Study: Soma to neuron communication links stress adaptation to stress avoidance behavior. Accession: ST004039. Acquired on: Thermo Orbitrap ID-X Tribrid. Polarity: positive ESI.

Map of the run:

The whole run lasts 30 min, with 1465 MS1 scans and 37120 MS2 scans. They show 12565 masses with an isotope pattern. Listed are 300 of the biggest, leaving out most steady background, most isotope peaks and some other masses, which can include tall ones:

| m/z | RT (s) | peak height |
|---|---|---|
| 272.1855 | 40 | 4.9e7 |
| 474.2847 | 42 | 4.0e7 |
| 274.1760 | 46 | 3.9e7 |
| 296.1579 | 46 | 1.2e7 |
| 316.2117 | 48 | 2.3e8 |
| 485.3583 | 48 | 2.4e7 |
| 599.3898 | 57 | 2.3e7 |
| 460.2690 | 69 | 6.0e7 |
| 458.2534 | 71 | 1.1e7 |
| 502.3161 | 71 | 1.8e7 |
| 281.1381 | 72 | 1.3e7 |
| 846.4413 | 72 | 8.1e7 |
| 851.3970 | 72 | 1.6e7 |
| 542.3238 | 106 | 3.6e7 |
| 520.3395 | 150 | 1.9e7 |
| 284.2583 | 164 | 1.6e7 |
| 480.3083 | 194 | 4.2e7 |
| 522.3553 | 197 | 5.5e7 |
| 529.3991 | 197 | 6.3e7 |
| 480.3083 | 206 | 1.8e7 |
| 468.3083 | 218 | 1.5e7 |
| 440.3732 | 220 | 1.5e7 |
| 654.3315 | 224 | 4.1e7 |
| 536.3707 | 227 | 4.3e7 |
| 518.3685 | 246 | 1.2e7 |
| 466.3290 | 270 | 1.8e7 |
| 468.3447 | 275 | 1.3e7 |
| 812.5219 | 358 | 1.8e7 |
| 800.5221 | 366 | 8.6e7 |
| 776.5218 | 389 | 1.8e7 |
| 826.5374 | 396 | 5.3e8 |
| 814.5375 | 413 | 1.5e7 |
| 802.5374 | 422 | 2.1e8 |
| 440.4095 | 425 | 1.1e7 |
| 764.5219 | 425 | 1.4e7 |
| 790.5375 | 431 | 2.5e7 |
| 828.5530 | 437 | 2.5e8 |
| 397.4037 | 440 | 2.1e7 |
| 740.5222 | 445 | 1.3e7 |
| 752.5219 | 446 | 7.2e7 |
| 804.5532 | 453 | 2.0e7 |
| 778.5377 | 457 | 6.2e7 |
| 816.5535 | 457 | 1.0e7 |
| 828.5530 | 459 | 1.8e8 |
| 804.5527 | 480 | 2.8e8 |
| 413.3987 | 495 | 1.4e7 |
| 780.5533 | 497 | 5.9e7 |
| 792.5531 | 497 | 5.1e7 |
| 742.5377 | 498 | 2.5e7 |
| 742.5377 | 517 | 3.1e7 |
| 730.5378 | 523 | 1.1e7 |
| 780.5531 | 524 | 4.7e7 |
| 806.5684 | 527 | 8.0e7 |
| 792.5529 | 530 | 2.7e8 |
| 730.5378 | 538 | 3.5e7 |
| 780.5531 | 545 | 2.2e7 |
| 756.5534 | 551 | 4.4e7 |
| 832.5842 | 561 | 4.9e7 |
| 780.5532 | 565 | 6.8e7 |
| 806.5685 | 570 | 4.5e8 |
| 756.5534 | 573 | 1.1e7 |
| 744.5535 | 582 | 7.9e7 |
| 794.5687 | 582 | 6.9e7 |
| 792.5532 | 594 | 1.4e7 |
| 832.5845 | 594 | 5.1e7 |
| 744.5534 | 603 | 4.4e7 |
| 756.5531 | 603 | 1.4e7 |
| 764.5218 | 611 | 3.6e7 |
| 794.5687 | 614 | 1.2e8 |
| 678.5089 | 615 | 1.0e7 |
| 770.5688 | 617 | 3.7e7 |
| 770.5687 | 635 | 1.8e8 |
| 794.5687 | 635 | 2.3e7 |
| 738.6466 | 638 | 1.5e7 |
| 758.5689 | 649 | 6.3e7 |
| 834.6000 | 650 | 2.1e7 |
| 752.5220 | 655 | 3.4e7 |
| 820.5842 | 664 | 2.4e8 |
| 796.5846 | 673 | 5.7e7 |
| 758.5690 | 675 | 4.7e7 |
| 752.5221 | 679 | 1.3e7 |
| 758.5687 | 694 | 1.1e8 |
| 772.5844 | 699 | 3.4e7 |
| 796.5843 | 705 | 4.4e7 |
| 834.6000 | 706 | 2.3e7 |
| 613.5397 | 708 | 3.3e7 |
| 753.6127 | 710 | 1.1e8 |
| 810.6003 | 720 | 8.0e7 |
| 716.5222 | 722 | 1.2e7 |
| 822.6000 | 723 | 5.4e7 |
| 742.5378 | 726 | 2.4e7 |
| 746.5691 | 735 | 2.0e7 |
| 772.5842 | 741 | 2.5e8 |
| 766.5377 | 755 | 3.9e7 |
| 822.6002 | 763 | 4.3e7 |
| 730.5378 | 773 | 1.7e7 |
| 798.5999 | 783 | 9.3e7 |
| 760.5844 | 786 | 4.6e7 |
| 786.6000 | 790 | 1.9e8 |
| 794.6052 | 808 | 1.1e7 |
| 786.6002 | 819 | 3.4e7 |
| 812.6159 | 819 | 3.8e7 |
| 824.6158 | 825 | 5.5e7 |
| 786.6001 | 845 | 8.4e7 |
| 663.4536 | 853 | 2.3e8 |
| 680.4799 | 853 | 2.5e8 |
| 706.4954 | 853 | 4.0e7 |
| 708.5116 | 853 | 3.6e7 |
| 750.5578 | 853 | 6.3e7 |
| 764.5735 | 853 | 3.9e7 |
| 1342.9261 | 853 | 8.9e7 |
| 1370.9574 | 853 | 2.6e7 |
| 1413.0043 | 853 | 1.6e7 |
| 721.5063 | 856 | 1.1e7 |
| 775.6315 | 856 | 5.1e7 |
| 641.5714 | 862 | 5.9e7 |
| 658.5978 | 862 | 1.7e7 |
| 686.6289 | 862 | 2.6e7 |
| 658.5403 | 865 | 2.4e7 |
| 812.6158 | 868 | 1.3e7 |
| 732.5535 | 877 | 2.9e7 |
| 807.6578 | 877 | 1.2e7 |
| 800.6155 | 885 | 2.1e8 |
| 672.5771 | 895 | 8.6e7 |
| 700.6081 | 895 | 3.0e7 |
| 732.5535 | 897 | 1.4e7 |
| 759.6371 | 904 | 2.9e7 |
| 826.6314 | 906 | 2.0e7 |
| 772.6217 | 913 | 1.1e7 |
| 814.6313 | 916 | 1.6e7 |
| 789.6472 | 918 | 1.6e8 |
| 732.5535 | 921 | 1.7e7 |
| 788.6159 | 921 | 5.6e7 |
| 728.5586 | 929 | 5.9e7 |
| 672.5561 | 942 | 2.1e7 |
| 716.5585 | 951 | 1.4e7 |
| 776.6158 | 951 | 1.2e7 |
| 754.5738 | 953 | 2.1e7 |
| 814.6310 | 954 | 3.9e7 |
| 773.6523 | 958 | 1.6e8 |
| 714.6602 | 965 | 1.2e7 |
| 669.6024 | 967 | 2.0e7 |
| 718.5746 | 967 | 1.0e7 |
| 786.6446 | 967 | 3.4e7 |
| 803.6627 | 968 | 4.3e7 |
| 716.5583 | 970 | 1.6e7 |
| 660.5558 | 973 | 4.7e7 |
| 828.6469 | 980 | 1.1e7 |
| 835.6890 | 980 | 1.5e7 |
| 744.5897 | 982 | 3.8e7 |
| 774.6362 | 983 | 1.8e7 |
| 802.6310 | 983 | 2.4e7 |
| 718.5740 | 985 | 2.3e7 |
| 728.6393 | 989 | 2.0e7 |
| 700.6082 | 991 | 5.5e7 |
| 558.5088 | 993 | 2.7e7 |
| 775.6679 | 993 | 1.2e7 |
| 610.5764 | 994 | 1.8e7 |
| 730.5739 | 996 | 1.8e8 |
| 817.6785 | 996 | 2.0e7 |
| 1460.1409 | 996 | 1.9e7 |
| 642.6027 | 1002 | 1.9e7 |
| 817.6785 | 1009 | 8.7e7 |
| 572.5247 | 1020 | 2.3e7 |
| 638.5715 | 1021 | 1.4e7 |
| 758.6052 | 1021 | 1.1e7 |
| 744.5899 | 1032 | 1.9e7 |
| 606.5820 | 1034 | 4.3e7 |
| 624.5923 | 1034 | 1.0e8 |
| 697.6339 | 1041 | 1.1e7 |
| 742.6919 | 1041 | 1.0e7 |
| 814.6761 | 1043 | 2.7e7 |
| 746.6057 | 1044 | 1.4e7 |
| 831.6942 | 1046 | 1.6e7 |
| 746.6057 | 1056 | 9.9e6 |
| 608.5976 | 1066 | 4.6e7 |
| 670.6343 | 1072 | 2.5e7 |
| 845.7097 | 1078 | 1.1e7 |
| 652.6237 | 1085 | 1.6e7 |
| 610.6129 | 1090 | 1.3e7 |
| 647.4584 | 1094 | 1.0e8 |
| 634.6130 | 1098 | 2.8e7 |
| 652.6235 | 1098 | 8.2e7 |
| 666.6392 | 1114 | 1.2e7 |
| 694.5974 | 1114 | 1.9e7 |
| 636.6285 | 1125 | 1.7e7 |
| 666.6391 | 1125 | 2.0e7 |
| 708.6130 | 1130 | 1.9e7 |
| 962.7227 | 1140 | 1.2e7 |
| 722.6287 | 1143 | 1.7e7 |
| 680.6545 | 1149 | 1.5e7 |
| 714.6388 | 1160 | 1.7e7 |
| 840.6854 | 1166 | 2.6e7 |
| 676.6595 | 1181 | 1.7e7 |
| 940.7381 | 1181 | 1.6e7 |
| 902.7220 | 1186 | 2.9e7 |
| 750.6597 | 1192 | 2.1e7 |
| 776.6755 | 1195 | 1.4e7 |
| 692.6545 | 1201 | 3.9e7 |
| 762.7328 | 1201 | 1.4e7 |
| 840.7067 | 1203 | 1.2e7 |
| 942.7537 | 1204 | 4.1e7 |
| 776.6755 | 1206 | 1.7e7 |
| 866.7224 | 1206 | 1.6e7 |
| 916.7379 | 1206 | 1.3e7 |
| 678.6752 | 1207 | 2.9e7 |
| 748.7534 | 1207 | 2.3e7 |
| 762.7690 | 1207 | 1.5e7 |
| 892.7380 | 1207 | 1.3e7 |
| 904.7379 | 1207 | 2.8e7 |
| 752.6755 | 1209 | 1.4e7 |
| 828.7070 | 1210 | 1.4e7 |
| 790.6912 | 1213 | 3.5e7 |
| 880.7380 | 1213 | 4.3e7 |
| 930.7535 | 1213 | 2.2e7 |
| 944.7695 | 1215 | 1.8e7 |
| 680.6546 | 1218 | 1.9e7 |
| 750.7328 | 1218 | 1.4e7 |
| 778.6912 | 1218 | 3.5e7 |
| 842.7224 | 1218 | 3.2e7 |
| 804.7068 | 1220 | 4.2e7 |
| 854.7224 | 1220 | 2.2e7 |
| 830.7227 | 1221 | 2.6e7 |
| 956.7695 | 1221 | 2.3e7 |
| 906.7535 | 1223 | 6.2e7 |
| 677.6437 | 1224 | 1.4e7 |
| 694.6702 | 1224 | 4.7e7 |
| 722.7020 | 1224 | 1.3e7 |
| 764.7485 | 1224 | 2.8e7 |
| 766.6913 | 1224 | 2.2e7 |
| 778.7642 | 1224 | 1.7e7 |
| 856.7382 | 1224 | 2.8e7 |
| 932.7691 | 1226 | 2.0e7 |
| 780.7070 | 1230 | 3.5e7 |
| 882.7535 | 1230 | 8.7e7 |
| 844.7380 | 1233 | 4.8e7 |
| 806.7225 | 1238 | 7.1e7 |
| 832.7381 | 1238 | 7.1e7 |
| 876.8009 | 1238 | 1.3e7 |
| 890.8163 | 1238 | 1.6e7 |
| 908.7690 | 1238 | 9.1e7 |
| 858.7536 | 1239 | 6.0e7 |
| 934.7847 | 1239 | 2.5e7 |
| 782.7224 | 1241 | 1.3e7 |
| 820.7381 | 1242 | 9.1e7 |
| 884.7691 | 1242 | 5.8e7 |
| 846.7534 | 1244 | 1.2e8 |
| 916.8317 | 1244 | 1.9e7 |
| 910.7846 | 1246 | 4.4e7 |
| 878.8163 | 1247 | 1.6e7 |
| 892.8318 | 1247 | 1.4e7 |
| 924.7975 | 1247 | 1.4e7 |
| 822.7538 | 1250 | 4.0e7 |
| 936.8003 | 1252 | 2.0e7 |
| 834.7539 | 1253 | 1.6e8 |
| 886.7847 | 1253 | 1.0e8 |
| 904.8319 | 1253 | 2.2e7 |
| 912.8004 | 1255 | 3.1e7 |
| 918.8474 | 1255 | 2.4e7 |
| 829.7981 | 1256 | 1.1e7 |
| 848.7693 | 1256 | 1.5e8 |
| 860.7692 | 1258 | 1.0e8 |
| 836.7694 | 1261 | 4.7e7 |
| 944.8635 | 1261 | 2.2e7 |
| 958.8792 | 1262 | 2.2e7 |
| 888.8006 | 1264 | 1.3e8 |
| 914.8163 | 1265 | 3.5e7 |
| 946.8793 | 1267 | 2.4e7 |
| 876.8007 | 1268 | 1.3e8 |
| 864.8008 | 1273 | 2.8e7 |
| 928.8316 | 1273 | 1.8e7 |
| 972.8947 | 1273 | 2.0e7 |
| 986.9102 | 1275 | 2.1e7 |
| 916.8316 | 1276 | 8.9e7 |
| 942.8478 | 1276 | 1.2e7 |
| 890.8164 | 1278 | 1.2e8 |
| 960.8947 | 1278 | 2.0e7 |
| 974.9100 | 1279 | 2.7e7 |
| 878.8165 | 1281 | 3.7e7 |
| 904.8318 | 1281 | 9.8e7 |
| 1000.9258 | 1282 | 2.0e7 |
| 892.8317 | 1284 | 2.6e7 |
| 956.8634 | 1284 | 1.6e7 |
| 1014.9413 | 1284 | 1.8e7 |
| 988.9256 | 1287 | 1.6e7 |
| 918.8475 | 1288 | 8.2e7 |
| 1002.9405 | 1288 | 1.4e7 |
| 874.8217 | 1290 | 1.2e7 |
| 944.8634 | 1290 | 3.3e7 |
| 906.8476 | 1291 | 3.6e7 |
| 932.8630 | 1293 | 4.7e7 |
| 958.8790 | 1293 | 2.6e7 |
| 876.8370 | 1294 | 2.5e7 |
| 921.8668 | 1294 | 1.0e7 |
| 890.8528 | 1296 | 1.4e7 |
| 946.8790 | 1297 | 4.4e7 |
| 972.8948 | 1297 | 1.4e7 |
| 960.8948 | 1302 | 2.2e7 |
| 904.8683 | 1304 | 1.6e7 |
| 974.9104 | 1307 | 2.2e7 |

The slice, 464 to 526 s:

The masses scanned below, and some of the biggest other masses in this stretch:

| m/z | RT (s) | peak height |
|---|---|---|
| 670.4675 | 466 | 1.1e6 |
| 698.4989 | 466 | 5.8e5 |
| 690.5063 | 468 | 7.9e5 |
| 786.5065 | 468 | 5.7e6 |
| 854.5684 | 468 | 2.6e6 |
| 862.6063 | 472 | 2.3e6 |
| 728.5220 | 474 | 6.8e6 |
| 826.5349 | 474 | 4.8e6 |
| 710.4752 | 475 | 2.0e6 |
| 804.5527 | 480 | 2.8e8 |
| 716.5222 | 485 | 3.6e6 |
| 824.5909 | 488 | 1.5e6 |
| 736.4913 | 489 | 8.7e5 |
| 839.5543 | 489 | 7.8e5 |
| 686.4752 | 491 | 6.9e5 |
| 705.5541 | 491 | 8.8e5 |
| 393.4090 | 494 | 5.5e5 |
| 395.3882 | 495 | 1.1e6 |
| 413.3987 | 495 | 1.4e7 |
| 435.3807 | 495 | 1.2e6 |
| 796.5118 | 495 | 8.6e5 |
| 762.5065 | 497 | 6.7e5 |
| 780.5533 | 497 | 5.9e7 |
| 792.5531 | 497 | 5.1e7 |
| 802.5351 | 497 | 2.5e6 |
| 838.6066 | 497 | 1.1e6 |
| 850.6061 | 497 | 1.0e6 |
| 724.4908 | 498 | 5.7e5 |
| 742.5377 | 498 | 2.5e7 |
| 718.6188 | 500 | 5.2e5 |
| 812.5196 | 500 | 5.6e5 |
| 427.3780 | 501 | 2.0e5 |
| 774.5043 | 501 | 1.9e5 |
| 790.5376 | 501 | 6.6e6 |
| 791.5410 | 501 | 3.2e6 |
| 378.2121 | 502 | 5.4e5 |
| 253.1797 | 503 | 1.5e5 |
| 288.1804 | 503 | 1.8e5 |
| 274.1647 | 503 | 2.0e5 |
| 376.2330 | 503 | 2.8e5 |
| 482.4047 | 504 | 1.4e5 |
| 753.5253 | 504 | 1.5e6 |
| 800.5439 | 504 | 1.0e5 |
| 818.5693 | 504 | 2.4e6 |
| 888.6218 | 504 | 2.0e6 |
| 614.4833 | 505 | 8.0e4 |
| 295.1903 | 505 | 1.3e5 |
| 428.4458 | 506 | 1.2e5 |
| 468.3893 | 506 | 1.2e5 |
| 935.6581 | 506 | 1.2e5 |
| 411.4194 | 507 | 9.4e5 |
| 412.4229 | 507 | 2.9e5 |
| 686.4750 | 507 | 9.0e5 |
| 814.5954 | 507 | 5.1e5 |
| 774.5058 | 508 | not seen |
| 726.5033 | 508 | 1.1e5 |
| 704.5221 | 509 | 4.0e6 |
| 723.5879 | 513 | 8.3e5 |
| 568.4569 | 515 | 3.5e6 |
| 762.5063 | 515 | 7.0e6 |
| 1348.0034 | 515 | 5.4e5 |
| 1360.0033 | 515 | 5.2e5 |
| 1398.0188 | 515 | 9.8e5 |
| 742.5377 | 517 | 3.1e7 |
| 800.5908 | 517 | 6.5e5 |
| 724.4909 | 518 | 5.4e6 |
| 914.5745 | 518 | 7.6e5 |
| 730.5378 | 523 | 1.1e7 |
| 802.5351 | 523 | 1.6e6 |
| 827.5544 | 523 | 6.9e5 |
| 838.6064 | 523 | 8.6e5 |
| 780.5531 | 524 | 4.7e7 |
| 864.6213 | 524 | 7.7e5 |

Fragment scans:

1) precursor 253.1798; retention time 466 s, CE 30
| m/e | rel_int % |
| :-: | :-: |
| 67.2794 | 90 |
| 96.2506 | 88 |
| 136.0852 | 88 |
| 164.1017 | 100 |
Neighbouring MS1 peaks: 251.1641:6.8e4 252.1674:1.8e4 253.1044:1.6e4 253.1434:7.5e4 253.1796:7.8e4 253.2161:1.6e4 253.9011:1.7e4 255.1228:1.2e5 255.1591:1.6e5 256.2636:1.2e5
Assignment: Ion formula probably C15H25O3+. This scan alone may not settle the call. Much of the strong signal is not assigned to this ion. The spectrum may be mixed.

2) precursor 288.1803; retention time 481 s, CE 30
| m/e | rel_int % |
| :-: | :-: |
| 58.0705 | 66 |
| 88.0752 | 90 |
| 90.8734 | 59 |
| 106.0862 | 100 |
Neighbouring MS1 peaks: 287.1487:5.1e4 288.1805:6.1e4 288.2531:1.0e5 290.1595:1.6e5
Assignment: The ion is C14H26NO5+. This scan alone may not settle the call. The spectrum may be mixed.
Peak assignments:
  m/z 106.0862 C4H12NO2+
  m/z 88.0752 C4H10NO+
Chance of each structure for C14H25NO5 [M+H]+:
  0.28 O=C(O)CC1(CC(=O)N(CCO)CCO)CCCCC1
  0.72 other

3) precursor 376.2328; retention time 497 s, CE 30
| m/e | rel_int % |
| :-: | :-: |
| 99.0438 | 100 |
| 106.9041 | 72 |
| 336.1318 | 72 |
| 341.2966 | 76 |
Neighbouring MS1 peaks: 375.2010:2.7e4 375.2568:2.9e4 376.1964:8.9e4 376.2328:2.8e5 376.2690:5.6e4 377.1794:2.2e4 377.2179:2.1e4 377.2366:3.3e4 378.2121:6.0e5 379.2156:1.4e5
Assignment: Ion formula probably C18H34NO7+. This scan alone may not settle the call. Much of the strong signal is not assigned to this ion.

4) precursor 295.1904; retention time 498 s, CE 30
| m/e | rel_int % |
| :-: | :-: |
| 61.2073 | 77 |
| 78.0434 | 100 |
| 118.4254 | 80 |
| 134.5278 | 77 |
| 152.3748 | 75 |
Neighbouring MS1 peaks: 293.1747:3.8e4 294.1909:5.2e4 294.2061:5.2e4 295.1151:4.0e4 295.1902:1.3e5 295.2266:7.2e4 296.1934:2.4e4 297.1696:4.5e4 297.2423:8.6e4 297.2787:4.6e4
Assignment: Ion formula probably C17H27O4+. This scan alone may not settle the call. Much of the strong signal is not assigned to this ion.

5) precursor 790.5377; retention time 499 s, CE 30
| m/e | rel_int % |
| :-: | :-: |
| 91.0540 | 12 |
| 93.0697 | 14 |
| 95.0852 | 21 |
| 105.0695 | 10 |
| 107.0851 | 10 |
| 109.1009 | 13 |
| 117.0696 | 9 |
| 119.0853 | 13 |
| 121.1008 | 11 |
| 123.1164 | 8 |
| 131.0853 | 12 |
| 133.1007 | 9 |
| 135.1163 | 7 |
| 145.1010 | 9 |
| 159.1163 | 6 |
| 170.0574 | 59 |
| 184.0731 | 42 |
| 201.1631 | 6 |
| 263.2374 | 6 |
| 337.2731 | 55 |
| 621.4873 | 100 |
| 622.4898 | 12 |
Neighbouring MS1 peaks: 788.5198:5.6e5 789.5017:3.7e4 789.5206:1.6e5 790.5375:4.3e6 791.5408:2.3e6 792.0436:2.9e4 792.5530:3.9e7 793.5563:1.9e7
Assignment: Likely formula C45H76NO8P ([M+H]+, ion C45H77NO8P+).
Peak assignments:
  m/z 621.4873 C41H65O4+
  m/z 337.2731 C21H37O3+
  m/z 201.1631 C15H21+
  m/z 184.0731 C5H15NO4P+
  m/z 170.0574 C4H13NO4P+
  m/z 159.1163 C12H15+
  m/z 145.1010 C11H13+
  m/z 135.1163 C10H15+
  m/z 133.1007 C10H13+
  m/z 131.0853 C10H11+
  m/z 123.1164 C9H15+
  m/z 121.1008 C9H13+
  m/z 119.0853 C9H11+
  m/z 117.0696 C9H9+
  m/z 109.1009 C8H13+
  m/z 107.0851 C8H11+
  m/z 105.0695 C8H9+
  m/z 95.0852 C7H11+
  m/z 93.0697 C7H9+
  m/z 91.0540 C7H7+
Chance of each structure for C45H76NO8P [M+H]+:
  0.22 CCC=CCC=CCC=CCC=CCC=CCCCC(=O)OC(COC(=O)CCCCCCCC=CCC=CCCCCC)COP(=O)(O)OCCN(C)C
  0.17 CCC=CCC=CCC=CCC=CCC=CCCCC(=O)OCC(COP(=O)(O)OCCN(C)C)OC(=O)CCCCCCCC=CCC=CCCCCC
  0.61 other

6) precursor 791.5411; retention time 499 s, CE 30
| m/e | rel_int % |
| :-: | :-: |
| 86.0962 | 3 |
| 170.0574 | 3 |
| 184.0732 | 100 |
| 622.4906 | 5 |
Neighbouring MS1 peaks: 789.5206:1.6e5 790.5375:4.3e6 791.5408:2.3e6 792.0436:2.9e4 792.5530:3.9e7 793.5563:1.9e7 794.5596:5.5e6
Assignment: Tentatively CCC=CCC=CCC=CCCCCCCCC(=O)OCC(COP(=O)(O)OCCN(C)C)OC(=O)CCCC=CCC=CCC=CCC=CCCCCC or a related isomer (C45H76NO8P, [M+H]+). Class: Glycerophospholipids. The selected precursor is its M+1 isotope peak.

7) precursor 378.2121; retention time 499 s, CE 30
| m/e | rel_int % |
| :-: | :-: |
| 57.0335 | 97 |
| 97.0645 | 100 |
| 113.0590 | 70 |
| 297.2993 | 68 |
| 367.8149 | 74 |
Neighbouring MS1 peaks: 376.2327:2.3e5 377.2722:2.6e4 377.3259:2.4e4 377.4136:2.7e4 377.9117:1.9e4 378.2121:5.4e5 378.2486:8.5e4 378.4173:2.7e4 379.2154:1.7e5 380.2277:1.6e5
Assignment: The ion is C17H32NO8+. This scan alone may not settle the call.
Peak assignments:
  m/z 113.0590 C6H9O2+
  m/z 97.0645 C6H9O+
  m/z 57.0335 C3H5O+

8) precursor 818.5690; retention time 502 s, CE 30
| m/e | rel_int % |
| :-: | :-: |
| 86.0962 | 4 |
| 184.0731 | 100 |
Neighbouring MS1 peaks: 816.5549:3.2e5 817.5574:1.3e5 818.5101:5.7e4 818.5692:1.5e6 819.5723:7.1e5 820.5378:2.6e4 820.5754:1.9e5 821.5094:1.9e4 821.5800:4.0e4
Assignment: The ion is C47H81NO8P+.
Peak assignments:
  m/z 184.0731 C5H15NO4P+

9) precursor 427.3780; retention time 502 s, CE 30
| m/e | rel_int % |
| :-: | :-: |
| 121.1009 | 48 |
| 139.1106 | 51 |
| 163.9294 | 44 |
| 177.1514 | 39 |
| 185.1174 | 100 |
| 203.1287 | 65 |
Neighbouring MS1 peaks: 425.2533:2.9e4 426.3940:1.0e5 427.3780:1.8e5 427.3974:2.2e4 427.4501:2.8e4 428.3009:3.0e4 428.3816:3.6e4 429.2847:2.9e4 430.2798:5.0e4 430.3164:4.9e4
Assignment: Likely formula C26H50O4 ([M+H]+, ion C26H51O4+).
Peak assignments:
  m/z 185.1174 C10H17O3+
  m/z 139.1106 C9H15O+
  m/z 121.1009 C9H13+
Chance of each structure for C26H50O4 [M+H]+:
  0.22 bis (2ethylhexyl) sebacate, CCCCC(CC)COC(=O)CCCCCCCCC(=O)OCC(CC)CCCC
  0.09 Dioctyl sebacate, CCCCCCCCOC(=O)CCCCCCCCC(=O)OCCCCCCCC
  0.69 other

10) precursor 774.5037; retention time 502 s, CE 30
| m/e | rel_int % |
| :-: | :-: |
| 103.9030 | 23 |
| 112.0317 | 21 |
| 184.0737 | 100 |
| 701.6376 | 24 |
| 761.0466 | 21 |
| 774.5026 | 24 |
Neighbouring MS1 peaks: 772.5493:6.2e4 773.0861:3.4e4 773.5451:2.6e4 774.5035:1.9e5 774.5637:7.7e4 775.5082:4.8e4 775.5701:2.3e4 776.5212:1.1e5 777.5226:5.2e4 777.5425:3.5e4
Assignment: The ion is C42H74NNaO8P+. Class: Glycerophospholipids. Another ion of the same compound would help confirm this.

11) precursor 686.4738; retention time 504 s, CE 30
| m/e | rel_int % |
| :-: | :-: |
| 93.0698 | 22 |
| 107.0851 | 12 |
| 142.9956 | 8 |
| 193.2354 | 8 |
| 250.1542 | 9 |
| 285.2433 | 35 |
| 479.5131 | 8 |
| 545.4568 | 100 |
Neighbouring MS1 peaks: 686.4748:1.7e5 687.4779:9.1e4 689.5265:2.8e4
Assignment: Lipid: PE 32:3 (C37H68NO8P, [M+H]+).
Peak assignments:
  m/z 545.4568 C35H61O4+
  m/z 107.0851 C8H11+
  m/z 93.0698 C7H9+

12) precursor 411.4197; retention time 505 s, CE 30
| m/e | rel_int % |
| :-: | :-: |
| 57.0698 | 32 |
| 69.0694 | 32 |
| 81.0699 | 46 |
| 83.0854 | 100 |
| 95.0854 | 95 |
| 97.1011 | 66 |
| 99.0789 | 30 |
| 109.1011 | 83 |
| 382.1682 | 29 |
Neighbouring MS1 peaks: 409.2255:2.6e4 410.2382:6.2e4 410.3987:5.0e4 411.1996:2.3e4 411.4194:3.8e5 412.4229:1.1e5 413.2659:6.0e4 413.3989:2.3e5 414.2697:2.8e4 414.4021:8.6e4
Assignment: Likely formula C27H54O2 ([M+H]+, ion C27H55O2+).
Peak assignments:
  m/z 109.1011 C8H13+
  m/z 97.1011 C7H13+
  m/z 95.0854 C7H11+
  m/z 83.0854 C6H11+
  m/z 81.0699 C6H9+
  m/z 69.0694 C5H9+
  m/z 57.0698 C4H9+

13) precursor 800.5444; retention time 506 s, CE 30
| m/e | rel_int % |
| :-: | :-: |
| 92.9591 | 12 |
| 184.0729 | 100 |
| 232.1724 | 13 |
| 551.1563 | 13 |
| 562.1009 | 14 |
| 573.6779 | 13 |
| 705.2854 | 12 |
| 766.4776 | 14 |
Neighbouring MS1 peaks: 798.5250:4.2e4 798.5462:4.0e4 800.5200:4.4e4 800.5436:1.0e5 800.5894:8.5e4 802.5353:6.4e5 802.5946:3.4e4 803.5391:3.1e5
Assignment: Ion formula probably C43H79NO10P+. This scan alone may not settle the call. The spectrum may be mixed.
Peak assignments:
  m/z 184.0729 C5H15NO4P+

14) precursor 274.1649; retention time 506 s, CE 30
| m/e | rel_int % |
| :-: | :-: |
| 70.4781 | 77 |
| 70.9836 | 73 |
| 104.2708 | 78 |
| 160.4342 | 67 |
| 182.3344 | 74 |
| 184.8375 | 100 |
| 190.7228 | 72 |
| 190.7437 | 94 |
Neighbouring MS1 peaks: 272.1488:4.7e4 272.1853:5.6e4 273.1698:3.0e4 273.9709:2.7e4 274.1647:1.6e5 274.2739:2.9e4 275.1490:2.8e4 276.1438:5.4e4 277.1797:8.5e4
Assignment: Ion formula probably C13H24NO5+. This scan alone may not settle the call. Much of the strong signal is not assigned to this ion.

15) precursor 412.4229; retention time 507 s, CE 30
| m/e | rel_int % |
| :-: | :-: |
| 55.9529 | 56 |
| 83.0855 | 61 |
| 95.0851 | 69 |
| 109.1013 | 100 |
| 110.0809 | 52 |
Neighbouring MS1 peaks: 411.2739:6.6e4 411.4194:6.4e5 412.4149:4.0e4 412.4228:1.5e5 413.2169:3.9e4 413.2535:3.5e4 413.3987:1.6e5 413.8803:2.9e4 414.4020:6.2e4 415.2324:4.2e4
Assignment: Likely formula C27H54O2 ([M+H]+, ion C27H55O2+). The selected precursor is its M+1 isotope peak.

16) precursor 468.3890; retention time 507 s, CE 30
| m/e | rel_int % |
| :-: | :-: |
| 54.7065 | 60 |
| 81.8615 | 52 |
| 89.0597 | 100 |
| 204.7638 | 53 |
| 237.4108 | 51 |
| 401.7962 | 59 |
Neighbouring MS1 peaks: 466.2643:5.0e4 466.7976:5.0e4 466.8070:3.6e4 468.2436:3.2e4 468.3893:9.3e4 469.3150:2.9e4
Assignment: Ion formula probably C24H54NO7+. This scan alone may not settle the call. Much of the strong signal is not assigned to this ion.

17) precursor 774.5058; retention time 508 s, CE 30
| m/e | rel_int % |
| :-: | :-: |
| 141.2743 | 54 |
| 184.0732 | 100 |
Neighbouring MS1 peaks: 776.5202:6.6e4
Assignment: The ion is C42H74NNaO8P+. Class: Glycerophospholipids. Another ion of the same compound would help confirm this.

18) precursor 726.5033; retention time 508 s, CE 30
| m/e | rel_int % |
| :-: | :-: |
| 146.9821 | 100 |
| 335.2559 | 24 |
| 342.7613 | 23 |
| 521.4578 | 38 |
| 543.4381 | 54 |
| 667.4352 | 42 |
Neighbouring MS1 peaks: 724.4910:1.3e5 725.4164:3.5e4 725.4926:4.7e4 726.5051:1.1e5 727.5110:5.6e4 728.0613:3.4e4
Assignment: Likely formula C38H74NO8P ([M+Na]+, ion C38H74NNaO8P+).
Peak assignments:
  m/z 521.4578 C36H59NO+•
  m/z 335.2559 C19H36NaO3+
  m/z 146.9821 C2H5NaO4P+

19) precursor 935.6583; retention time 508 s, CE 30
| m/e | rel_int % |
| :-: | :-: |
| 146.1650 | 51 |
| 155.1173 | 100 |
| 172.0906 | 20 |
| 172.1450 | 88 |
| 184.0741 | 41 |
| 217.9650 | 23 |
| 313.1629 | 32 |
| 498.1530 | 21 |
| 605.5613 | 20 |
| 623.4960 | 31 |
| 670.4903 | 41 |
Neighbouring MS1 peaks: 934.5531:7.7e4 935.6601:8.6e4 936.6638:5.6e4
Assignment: Small ions: 155.1173 C8H15N2O+, 146.1650 C7H20N3+. Formula: undetermined. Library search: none.

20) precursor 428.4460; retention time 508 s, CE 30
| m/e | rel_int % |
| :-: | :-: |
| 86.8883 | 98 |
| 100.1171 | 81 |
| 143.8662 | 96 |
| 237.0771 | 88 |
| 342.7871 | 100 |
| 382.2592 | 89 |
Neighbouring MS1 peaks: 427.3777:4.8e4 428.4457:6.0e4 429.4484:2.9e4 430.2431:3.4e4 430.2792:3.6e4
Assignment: Ion formula probably C27H58NO2+. Another ion of the same compound would help confirm this. Much of the strong signal is not assigned to this ion.

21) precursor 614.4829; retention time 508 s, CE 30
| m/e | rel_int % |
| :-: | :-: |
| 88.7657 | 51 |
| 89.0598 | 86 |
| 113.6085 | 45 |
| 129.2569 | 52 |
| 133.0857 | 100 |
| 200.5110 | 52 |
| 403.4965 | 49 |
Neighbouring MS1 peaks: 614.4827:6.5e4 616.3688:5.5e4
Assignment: Tentatively CCCCCCCCCCCCCOCCOCCOCCOCCOCCOCCOCCOCCOCCO or a related isomer (C31H64O10, [M+NH4]+).

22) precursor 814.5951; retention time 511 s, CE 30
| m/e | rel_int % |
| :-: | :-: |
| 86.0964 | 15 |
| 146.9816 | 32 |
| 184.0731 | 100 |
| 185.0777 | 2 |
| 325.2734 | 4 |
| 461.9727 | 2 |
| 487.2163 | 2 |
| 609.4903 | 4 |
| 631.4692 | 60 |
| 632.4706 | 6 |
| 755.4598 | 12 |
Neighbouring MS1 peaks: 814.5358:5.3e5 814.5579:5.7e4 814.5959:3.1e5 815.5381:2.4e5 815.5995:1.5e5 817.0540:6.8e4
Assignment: Ion formula probably C45H85NO9P+. The spectrum may be mixed.
Peak assignments:
  m/z 631.4692 C35H68O7P+
  m/z 325.2734 C20H37O3+
  m/z 184.0731 C5H15NO4P+
  m/z 86.0964 C5H12N+

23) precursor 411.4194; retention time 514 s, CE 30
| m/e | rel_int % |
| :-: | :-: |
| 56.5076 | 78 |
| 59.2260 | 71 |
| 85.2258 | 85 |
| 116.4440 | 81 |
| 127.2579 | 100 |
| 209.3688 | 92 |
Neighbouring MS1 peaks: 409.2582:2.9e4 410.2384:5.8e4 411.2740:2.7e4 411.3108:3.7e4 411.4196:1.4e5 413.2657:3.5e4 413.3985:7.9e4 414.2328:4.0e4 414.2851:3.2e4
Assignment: Ion formula probably C27H55O2+. This scan alone may not settle the call. Much of the strong signal is not assigned to this ion.

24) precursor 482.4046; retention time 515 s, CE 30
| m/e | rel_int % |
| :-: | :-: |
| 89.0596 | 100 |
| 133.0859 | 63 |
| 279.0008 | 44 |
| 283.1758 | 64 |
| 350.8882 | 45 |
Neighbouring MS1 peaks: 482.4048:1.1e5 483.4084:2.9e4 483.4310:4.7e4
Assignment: Likely formula C25H52O7 ([M+NH4]+, ion C25H56NO7+). This scan alone may not settle the call.
Chance of each structure for C25H52O7 [M+NH4]+:
  0.22 CCCCCCCCCCCCCOCCOCCOCCOCCOCCOCCO
  0.06 CCCCCCCCCCCC(C)OCCOCCOCCOCCOCCOCCO (in silico)
  0.72 other

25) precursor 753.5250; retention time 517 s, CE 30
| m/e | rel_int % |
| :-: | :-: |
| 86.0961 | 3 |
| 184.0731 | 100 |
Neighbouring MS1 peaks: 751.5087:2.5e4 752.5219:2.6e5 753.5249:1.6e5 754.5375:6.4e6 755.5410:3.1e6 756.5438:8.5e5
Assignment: The ion is C42H75NO8P+. The selected precursor is its M+1 isotope peak.

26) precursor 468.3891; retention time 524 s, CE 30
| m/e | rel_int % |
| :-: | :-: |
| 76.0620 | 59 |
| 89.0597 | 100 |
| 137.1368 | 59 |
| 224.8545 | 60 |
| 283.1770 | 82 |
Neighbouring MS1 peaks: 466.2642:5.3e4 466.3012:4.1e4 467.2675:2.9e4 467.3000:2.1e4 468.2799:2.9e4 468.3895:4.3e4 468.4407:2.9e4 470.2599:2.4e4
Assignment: Tentatively Hexaethylene glycol monododecyl ether, CCCCCCCCCCCCOCCOCCOCCOCCOCCOCCO or a related isomer (C24H50O7, [M+NH4]+). The spectrum may be mixed.

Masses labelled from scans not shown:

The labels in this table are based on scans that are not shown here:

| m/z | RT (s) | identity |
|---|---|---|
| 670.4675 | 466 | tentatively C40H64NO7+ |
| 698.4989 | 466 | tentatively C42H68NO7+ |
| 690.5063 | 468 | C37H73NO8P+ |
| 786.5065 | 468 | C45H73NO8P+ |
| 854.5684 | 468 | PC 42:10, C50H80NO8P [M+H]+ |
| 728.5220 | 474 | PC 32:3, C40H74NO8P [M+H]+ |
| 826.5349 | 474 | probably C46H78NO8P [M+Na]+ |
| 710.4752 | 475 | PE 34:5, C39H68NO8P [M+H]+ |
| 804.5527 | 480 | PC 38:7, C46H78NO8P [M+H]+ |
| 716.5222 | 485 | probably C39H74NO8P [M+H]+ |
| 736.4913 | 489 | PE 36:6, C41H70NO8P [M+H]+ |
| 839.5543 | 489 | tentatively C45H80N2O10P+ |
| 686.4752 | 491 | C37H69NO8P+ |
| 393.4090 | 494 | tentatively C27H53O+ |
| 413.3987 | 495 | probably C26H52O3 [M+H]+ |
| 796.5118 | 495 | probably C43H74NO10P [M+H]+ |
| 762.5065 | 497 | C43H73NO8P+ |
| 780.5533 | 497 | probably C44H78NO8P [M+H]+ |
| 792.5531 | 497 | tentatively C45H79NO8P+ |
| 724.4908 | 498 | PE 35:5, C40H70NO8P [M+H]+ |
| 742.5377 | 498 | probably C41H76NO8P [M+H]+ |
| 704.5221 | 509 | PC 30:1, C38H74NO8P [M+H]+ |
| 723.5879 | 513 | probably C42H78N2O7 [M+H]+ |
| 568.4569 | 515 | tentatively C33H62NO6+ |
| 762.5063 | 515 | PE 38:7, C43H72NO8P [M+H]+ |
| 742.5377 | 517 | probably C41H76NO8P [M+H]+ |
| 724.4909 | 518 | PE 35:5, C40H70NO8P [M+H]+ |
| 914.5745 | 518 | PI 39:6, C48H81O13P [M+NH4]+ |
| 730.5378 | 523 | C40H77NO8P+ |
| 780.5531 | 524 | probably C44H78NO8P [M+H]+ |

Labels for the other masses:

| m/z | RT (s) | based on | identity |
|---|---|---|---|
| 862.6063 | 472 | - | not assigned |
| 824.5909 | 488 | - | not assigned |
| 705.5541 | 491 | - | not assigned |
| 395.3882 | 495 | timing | probably [M+H-H2O]+ of the molecule that gives 413.3987 (C26H52O3) |
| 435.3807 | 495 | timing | probably [M+Na]+ of the molecule that gives 413.3987 (C26H52O3) |
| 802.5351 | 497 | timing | probably [M+Na]+ of the molecule that gives 780.5533 (C44H78NO8P) |
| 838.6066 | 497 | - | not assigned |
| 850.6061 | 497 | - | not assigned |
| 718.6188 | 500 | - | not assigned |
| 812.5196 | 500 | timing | probably [M+Na]+ of the molecule that gives 790.5376 (C45H76NO8P) |
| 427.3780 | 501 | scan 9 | probably C26H50O4 [M+H]+ |
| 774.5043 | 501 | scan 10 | probably C42H74NNaO8P+ |
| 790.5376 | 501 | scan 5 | probably C45H76NO8P [M+H]+ |
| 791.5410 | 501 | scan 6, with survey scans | probably an isotope peak of 790.5376 |
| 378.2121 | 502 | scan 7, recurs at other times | probably C17H32NO8+ (perhaps background, or a peak's tail) |
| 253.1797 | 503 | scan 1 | tentatively C15H25O3+ (the spectrum may be mixed) |
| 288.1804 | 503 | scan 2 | probably C14H26NO5+ (the spectrum may be mixed) |
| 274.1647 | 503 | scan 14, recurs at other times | tentatively C13H24NO5+ (the spectrum may be mixed) (perhaps background, or a peak's tail) |
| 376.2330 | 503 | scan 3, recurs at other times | tentatively C18H34NO7+ (the spectrum may be mixed) (perhaps background, or a peak's tail) |
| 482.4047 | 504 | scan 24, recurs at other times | probably C25H52O7 [M+NH4]+ (perhaps background, or a peak's tail) |
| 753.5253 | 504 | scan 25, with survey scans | probably an isotope peak of 752.5220 |
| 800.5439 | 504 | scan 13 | tentatively C43H79NO10P+ (the spectrum may be mixed) |
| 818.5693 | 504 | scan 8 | C47H81NO8P+ |
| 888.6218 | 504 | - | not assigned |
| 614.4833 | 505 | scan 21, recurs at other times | tentatively CCCCCCCCCCCCCOCCOCCOCCOCCOCCOCCOCCOCCOCCO or an isomer, C31H64O10 [M+NH4]+, usually a lab contaminant (perhaps background, or a peak's tail) |
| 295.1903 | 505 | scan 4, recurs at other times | tentatively C17H27O4+ (the spectrum may be mixed) (perhaps background, or a peak's tail) |
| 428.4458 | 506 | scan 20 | tentatively C27H58NO2+ (the spectrum may be mixed) |
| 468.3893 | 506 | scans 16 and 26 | tentatively Hexaethylene glycol monododecyl ether or an isomer, C24H50O7 [M+NH4]+ (the spectrum may be mixed), usually a lab contaminant |
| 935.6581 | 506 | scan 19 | not assigned |
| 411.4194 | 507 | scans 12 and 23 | probably C27H54O2 [M+H]+ |
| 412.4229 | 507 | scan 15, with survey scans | probably an isotope peak of 411.4194 |
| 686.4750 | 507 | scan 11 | PE 32:3, C37H68NO8P [M+H]+ |
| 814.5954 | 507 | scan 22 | tentatively C45H85NO9P+ (the spectrum may be mixed) |
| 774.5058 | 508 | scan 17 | probably C42H74NNaO8P+ (not in the survey scan, so doubtful) |
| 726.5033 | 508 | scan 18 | probably C38H74NO8P [M+Na]+ |
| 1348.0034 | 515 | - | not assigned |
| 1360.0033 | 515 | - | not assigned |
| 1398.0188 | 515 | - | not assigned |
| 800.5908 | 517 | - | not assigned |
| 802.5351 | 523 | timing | probably [M+Na]+ of the molecule that gives 780.5531 (C44H78NO8P) |
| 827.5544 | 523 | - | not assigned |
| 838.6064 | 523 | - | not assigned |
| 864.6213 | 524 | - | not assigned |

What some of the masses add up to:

- At 495 s, 3 masses probably come from one molecule, C26H52O3: 413.3987 [M+H]+, 435.3807 [M+Na]+ and 395.3882 [M+H-H2O]+.
- At 497 s, 2 masses probably come from one molecule, C44H78NO8P: 780.5533 [M+H]+ and 802.5351 [M+Na]+.
- At 501 s, 2 masses probably come from one molecule, C45H76NO8P: 790.5376 [M+H]+ and 812.5196 [M+Na]+.
- At 524 s, 2 masses probably come from one molecule, C44H78NO8P: 780.5531 [M+H]+ and 802.5351 [M+Na]+.